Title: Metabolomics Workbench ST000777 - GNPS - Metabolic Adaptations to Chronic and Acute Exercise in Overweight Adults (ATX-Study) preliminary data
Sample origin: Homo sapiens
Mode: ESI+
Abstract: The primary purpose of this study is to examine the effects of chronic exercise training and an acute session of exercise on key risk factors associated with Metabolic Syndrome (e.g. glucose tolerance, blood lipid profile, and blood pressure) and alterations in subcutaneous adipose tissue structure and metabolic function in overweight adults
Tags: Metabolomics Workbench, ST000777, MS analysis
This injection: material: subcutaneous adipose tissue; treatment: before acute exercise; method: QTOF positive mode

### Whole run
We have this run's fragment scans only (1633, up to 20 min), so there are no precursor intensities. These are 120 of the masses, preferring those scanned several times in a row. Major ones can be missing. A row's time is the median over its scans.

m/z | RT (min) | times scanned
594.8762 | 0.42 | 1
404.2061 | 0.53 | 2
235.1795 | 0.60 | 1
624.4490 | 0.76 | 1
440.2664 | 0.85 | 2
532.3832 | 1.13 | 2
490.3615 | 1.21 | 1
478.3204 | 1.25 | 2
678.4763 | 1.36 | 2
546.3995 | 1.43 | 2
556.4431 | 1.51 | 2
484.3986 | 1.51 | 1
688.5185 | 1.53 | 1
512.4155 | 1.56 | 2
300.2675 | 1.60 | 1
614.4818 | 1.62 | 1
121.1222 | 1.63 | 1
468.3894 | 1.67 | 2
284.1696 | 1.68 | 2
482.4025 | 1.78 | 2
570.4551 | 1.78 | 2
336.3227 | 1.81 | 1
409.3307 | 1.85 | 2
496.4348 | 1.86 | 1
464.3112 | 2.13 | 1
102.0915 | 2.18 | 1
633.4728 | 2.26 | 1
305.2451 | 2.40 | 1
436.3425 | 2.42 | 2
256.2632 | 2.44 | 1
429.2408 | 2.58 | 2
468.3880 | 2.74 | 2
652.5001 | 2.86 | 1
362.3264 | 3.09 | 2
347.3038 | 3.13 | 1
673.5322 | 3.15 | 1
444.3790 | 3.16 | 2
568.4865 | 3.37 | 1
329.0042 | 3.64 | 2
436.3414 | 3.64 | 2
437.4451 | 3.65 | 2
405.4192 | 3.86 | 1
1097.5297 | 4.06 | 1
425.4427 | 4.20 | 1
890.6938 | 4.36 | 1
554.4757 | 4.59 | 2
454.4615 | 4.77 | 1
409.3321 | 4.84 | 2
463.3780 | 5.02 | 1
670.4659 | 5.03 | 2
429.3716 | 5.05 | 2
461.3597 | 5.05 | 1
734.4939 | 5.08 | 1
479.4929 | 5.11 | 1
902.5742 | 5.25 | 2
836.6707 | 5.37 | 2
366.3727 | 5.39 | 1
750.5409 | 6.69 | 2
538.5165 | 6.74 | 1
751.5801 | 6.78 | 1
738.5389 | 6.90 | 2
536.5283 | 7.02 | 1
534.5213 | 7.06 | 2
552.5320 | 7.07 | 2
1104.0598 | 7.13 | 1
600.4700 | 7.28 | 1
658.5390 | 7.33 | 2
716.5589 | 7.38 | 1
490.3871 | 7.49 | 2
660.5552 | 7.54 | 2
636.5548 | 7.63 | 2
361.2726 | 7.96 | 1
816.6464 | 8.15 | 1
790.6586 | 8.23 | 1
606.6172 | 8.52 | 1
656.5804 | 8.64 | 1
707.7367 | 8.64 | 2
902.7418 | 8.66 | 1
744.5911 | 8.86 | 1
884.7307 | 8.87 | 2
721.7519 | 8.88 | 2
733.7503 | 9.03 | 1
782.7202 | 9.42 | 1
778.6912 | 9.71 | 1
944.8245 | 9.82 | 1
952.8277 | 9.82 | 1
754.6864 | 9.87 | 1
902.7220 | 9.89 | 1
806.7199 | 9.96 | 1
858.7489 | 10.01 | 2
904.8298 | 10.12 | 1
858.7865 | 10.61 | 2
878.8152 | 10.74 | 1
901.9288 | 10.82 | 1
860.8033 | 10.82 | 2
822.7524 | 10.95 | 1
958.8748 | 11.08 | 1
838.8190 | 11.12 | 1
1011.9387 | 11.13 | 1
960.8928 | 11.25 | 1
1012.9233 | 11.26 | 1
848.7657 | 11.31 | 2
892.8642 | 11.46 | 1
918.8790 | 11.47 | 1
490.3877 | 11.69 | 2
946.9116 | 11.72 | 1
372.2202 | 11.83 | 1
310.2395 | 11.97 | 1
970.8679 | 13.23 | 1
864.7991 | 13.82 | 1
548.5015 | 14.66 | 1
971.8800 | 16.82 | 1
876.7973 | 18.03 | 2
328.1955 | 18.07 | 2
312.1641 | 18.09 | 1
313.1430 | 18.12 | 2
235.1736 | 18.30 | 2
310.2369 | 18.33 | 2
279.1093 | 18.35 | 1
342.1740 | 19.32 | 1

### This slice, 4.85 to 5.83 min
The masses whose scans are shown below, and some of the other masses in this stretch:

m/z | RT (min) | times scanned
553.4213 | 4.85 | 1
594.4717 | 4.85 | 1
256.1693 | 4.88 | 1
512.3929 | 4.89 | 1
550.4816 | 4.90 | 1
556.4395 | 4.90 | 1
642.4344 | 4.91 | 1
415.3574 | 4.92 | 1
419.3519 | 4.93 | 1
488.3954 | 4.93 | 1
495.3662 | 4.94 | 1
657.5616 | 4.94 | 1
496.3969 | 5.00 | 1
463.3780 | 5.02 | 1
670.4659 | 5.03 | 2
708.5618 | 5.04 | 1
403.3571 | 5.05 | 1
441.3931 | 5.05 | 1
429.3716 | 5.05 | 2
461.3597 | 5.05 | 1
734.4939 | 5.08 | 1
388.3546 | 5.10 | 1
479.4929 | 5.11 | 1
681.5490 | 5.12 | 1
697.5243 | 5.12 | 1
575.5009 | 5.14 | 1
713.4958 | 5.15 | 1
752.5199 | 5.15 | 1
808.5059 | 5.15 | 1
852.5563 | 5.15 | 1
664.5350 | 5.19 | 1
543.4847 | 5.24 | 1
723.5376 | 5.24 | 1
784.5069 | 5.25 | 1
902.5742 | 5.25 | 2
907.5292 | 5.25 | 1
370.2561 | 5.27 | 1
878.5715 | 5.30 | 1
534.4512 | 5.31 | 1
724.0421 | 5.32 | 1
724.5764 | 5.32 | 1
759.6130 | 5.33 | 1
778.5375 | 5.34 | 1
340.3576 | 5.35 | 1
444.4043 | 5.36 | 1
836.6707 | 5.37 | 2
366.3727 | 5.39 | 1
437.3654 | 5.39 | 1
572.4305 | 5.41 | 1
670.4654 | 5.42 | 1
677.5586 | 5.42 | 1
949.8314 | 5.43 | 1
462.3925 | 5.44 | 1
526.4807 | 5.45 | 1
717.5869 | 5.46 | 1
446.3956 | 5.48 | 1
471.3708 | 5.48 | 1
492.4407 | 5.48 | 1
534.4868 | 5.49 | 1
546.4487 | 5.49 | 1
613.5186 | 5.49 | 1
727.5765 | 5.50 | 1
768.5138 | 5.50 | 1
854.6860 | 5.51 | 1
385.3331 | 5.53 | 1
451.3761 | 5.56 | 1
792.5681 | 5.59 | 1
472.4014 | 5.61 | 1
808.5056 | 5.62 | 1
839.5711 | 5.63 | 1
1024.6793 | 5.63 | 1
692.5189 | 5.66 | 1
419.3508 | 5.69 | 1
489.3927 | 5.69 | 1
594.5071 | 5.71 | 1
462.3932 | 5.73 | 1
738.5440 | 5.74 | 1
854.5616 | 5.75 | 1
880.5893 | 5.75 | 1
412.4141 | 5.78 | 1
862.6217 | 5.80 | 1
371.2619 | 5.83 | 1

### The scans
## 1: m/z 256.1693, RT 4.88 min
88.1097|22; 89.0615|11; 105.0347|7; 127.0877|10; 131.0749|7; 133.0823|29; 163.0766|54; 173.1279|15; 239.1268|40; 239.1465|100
Best ion formula, uncertain: C17H22NO+. This spectrum alone may not be enough to confirm it. Some main peaks are unassigned, so the spectrum may be mixed.

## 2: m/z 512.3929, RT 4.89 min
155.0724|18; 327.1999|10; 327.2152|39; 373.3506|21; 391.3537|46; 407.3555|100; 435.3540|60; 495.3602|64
Composition C29H54NO6+; not identified further. A better scan would help confirm this.

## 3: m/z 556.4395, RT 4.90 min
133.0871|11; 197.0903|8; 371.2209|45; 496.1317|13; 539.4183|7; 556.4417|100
Composition C28H62NO9+; not identified further.

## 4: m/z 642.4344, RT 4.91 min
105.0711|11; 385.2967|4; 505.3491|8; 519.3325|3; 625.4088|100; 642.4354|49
Best ion formula, uncertain: C38H60NO7+.
Structure candidates for C38H56O7 [M+NH4]+, most likely first: CCCCCCCCCCCCCCCC(=O)OCC(O)C1OC(c2ccc(C)cc2)OC2COC(c3ccc(C)cc3)OC21 (in silico) (0.10) | none of these (0.90)
Peak assignments: m/z 642.4354 precursor | m/z 625.4088 C38H57O7+ loss of NH3 | m/z 385.2967 C22H41O5+

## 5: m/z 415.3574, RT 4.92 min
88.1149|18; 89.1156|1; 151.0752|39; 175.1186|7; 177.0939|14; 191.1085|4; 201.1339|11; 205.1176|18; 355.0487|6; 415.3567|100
Best ion formula, uncertain: C28H47O2+. A better scan would help confirm this.

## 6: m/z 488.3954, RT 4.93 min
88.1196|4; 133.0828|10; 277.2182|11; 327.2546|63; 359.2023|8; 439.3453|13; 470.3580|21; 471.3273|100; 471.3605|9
Composition C27H54NO6+; not identified further.

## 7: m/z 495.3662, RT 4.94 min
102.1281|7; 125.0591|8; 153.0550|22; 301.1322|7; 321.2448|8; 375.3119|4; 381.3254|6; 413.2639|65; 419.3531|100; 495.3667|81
Best ion formula, uncertain: C29H51O6+. This ion alone may not settle the call.
Peak assignments: m/z 495.3667 precursor | m/z 419.3531 C27H47O3+ loss of C2H4O3 | m/z 375.3119 C21H43O5+ | m/z 153.0550 C8H9O3+ | m/z 125.0591 C7H9O2+

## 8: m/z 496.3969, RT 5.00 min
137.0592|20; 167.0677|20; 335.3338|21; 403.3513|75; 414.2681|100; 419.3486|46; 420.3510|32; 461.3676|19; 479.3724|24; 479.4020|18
Precursor loses NH3 to 479.3724. No confident formula. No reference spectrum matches.

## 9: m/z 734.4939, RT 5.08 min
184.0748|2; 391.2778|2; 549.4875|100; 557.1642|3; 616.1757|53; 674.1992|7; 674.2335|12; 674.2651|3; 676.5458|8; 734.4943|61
Lipid: PS 32:1 (C38H72NO10P, [M+H]+).
Peak assignments: m/z 734.4943 precursor | m/z 549.4875 C35H65O4+

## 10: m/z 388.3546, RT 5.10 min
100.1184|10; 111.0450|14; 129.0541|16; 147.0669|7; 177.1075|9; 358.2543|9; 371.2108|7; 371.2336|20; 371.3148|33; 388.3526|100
Composition C24H47NNaO+; not identified further. This ion alone may not settle the call.

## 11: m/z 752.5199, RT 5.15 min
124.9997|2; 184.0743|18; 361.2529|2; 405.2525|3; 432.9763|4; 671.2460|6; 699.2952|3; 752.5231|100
PC 34:5, C42H74NO8P, [M+H]+; phosphatidylcholine by its class-specific fragments.
Peak assignments: m/z 752.5231 precursor | m/z 405.2525 C23H35NO5+• | m/z 361.2529 C26H33O+ | m/z 184.0743 C5H15NO4P+ | m/z 124.9997 C2H6O4P+

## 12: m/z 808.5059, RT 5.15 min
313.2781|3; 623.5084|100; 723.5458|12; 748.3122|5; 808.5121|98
Best ion formula, uncertain: C44H75NO10P+.

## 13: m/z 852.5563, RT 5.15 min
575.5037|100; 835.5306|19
[M+NH4]+ of PI 34:2, C43H79O13P (rule-based lipid annotation).
Peak assignments: m/z 835.5306 C43H80O13P+ loss of NH3 | m/z 575.5037 C37H67O4+

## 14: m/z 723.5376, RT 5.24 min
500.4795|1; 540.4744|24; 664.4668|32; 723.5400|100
A weak lead: SM 34:2;O2, C39H77N2O6P, [M+Na]+.
Peak assignments: m/z 723.5400 precursor | m/z 664.4668 C36H68NNaO6P+ loss of C3H9N

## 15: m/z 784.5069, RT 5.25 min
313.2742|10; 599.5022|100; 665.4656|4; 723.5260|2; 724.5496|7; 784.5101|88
Fragments are those of a phosphatidylserine. Mass fits PS 36:4, C42H74NO10P, as [M+H]+. Sum composition; the individual chains are not resolved.
Peak assignments: m/z 784.5101 precursor | m/z 599.5022 C39H67O4+ | m/z 313.2742 C19H37O3+

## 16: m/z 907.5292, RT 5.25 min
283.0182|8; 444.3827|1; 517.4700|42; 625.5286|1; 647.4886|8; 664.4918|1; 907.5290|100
Composition C47H81NaO13P+; not identified further. This ion alone may not settle the call.

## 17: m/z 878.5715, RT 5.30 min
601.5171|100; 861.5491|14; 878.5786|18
Likely formula C45H81O13P ([M+NH4]+, ion C45H85NO13P+). Likely class: Glycerophospholipids.
Peak assignments: m/z 878.5786 precursor | m/z 861.5491 C45H82O13P+ loss of NH3 | m/z 601.5171 C39H69O4+

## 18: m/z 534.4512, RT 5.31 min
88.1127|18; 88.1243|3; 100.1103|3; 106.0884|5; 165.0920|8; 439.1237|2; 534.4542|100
Small ions: 165.0920 C10H13O2+, 88.1127 C5H14N+. Formula candidates: C33H60NO4+ 0.30. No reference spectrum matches.

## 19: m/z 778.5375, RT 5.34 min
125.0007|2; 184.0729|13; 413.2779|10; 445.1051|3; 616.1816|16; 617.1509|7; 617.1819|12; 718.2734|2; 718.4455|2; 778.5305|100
Lipid: PC 36:6 (C44H76NO8P, [M+H]+). Sum composition; the individual chains are not resolved.
Peak assignments: m/z 778.5305 precursor | m/z 184.0729 C5H15NO4P+ | m/z 125.0007 C2H6O4P+

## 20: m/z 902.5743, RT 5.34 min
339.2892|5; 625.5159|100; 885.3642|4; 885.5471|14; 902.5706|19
Lipid: PI 38:5 (C47H81O13P, [M+NH4]+).
Peak assignments: m/z 902.5706 precursor | m/z 885.5471 C47H82O13P+ loss of NH3 | m/z 339.2892 C21H39O3+

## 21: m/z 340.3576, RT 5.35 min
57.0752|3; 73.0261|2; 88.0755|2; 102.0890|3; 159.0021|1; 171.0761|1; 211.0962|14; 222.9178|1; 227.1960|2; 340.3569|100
Small ions: 88.0755 C4H10NO+. No confident formula. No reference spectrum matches.

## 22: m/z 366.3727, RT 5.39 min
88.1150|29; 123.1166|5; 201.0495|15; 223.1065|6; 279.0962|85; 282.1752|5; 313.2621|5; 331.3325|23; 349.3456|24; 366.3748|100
Best ion formula, uncertain: C24H48NO+.

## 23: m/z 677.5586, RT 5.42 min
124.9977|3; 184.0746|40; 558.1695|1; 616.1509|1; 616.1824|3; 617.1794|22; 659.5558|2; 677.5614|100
[M+H]+ of SM 32:0;O2, C37H77N2O6P (rule-based lipid annotation). Sum composition; the individual chains are not resolved.
Peak assignments: m/z 677.5614 precursor | m/z 184.0746 C12H10NO+ | m/z 124.9977 C4HN2O3+

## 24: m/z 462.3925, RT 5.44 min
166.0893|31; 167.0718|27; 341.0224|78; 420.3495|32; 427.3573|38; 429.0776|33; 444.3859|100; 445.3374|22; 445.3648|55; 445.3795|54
Precursor loses H2O + NH3 to 427.3573, C3H6 to 420.3495. No confident formula. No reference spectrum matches.

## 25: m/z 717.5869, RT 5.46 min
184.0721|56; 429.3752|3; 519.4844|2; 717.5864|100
Composition C40H82N2O6P+; not identified further.

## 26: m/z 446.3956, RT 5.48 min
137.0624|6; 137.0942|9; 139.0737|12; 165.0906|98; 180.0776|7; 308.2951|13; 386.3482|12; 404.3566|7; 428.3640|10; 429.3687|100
Best ion formula, uncertain: C29H52NO2+. This ion alone may not settle the call.

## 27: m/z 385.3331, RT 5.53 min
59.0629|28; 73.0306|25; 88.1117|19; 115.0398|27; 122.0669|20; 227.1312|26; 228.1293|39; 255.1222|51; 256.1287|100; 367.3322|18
Small ions: 115.0398 C5H7O3+, 88.1117 C5H14N+. No confident formula. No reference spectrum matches.

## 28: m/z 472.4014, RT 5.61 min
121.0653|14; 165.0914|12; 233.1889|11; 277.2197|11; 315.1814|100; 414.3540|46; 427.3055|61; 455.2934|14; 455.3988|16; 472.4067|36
Small ions: 121.0653 C8H9O+. No confident formula. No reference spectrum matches.

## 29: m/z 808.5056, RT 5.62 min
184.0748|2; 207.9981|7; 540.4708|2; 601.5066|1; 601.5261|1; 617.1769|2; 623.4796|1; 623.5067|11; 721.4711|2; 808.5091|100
Level 3: PS 38:6 | C44H74NO10P | [M+H]+.
Peak assignments: m/z 808.5091 precursor | m/z 623.4796 C37H68O5P+

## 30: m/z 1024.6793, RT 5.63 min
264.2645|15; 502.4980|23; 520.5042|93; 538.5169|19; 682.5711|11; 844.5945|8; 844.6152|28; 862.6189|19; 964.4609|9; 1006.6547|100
Composition C52H98NO18+; not identified further.

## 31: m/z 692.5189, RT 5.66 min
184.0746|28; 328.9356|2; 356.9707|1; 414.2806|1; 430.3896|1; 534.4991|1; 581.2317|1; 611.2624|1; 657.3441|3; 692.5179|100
Lipid: PC 29:0 (C37H74NO8P, [M+H]+).
Peak assignments: m/z 692.5179 precursor | m/z 430.3896 C25H52NO4+

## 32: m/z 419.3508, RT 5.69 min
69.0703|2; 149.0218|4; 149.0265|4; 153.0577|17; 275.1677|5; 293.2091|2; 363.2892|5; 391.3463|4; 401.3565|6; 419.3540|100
Precursor loses C4H8 to 363.2892. Small ions: 69.0703 C5H9+. No confident formula. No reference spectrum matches.

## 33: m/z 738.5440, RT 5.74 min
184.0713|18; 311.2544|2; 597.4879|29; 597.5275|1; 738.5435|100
Best ion formula, uncertain: C42H77NO7P+.

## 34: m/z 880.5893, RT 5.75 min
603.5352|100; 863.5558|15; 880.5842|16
Likely formula C45H83O13P ([M+NH4]+, ion C45H87NO13P+).
Peak assignments: m/z 880.5842 precursor | m/z 603.5352 C39H71O4+

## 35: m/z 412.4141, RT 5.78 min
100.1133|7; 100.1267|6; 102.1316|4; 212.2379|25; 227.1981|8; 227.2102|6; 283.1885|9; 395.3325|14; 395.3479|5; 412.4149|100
Best ion formula, uncertain: C26H54NO2+.

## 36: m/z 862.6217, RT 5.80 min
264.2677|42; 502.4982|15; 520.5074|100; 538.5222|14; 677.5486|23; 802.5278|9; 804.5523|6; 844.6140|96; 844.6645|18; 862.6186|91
Level 3: C46H87NO13 | [M+H]+ | Hex2Cer 18:1;O2/16:0 or isomer.
Peak assignments: m/z 862.6186 precursor | m/z 844.6140 C46H86NO12+ loss of H2O | m/z 520.5074 C34H66NO2+ | m/z 264.2677 C18H34N+

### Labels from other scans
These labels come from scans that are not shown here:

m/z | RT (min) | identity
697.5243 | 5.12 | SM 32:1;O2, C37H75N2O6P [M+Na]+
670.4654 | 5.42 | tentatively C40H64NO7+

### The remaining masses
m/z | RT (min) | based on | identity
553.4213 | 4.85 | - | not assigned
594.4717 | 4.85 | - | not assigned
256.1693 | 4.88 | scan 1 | tentatively C17H22NO+ (the spectrum may be mixed)
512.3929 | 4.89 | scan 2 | probably C29H54NO6+
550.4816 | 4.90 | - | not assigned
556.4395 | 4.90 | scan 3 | probably C28H62NO9+
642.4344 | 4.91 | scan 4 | tentatively C38H60NO7+
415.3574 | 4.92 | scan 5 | tentatively C28H47O2+
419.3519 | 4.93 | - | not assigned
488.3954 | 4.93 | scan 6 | probably C27H54NO6+
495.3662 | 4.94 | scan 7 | tentatively C29H51O6+
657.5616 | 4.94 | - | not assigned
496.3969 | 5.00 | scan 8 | not assigned
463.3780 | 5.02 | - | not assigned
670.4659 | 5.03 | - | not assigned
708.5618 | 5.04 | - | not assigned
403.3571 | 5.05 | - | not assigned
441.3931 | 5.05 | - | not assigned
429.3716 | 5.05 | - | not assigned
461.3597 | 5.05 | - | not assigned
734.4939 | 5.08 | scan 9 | PS 32:1, C38H72NO10P [M+H]+
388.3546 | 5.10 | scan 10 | probably C24H47NNaO+
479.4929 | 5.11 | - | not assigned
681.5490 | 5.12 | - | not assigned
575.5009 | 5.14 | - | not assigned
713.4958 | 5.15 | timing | probably [M+K]+ of the molecule that gives 697.5243 (SM 32:1;O2)
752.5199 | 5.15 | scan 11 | PC 34:5, C42H74NO8P [M+H]+
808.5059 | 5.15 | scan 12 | tentatively C44H75NO10P+
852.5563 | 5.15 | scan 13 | PI 34:2, C43H79O13P [M+NH4]+
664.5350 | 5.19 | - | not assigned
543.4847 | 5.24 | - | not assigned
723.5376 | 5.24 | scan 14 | tentatively SM 34:2;O2, C39H77N2O6P [M+Na]+
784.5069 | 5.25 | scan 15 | PS 36:4, C42H74NO10P [M+H]+
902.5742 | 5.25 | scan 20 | PI 38:5, C47H81O13P [M+NH4]+
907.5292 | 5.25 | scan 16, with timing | probably [M+Na]+ of the molecule that gives 902.5742 (PI 38:5)
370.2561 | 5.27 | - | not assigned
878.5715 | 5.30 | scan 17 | probably C45H81O13P [M+NH4]+
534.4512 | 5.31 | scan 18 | not assigned
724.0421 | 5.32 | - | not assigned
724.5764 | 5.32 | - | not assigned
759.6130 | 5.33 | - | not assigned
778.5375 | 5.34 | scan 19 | PC 36:6, C44H76NO8P [M+H]+
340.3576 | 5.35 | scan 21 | not assigned
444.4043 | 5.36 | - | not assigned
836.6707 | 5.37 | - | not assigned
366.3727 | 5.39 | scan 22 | tentatively C24H48NO+
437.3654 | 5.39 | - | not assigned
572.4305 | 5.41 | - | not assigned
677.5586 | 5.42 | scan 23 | SM 32:0;O2, C37H77N2O6P [M+H]+
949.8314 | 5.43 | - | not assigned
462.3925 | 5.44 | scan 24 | not assigned
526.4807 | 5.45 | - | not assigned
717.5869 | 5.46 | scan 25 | probably C40H82N2O6P+
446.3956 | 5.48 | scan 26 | tentatively C29H52NO2+
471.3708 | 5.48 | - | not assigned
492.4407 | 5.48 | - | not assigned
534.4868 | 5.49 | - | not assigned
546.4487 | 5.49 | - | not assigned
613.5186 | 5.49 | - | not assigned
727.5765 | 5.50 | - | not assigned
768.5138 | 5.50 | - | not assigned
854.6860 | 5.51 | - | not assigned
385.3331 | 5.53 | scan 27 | not assigned
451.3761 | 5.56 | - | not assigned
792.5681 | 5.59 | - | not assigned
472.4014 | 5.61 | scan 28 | not assigned
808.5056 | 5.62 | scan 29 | PS 38:6, C44H74NO10P [M+H]+
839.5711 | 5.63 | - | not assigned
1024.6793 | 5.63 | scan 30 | probably C52H98NO18+
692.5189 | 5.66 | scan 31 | PC 29:0, C37H74NO8P [M+H]+
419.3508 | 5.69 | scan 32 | not assigned
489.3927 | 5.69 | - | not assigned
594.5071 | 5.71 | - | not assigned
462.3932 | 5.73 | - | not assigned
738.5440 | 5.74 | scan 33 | tentatively C42H77NO7P+
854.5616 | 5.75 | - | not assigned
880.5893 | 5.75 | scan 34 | probably C45H83O13P [M+NH4]+
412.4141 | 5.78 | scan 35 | tentatively C26H54NO2+
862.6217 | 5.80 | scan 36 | tentatively Hex2Cer 18:1;O2/16:0 or an isomer, C46H87NO13 [M+H]+
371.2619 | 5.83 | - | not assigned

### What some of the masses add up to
- At 5.12 min, 2 masses probably come from one molecule, SM 32:1;O2 (C37H75N2O6P): 697.5243 [M+Na]+ and 713.4958 [M+K]+.
- At 5.25 min, 2 masses probably come from one molecule, PI 38:5 (C47H81O13P): 902.5742 [M+NH4]+ and 907.5292 [M+Na]+.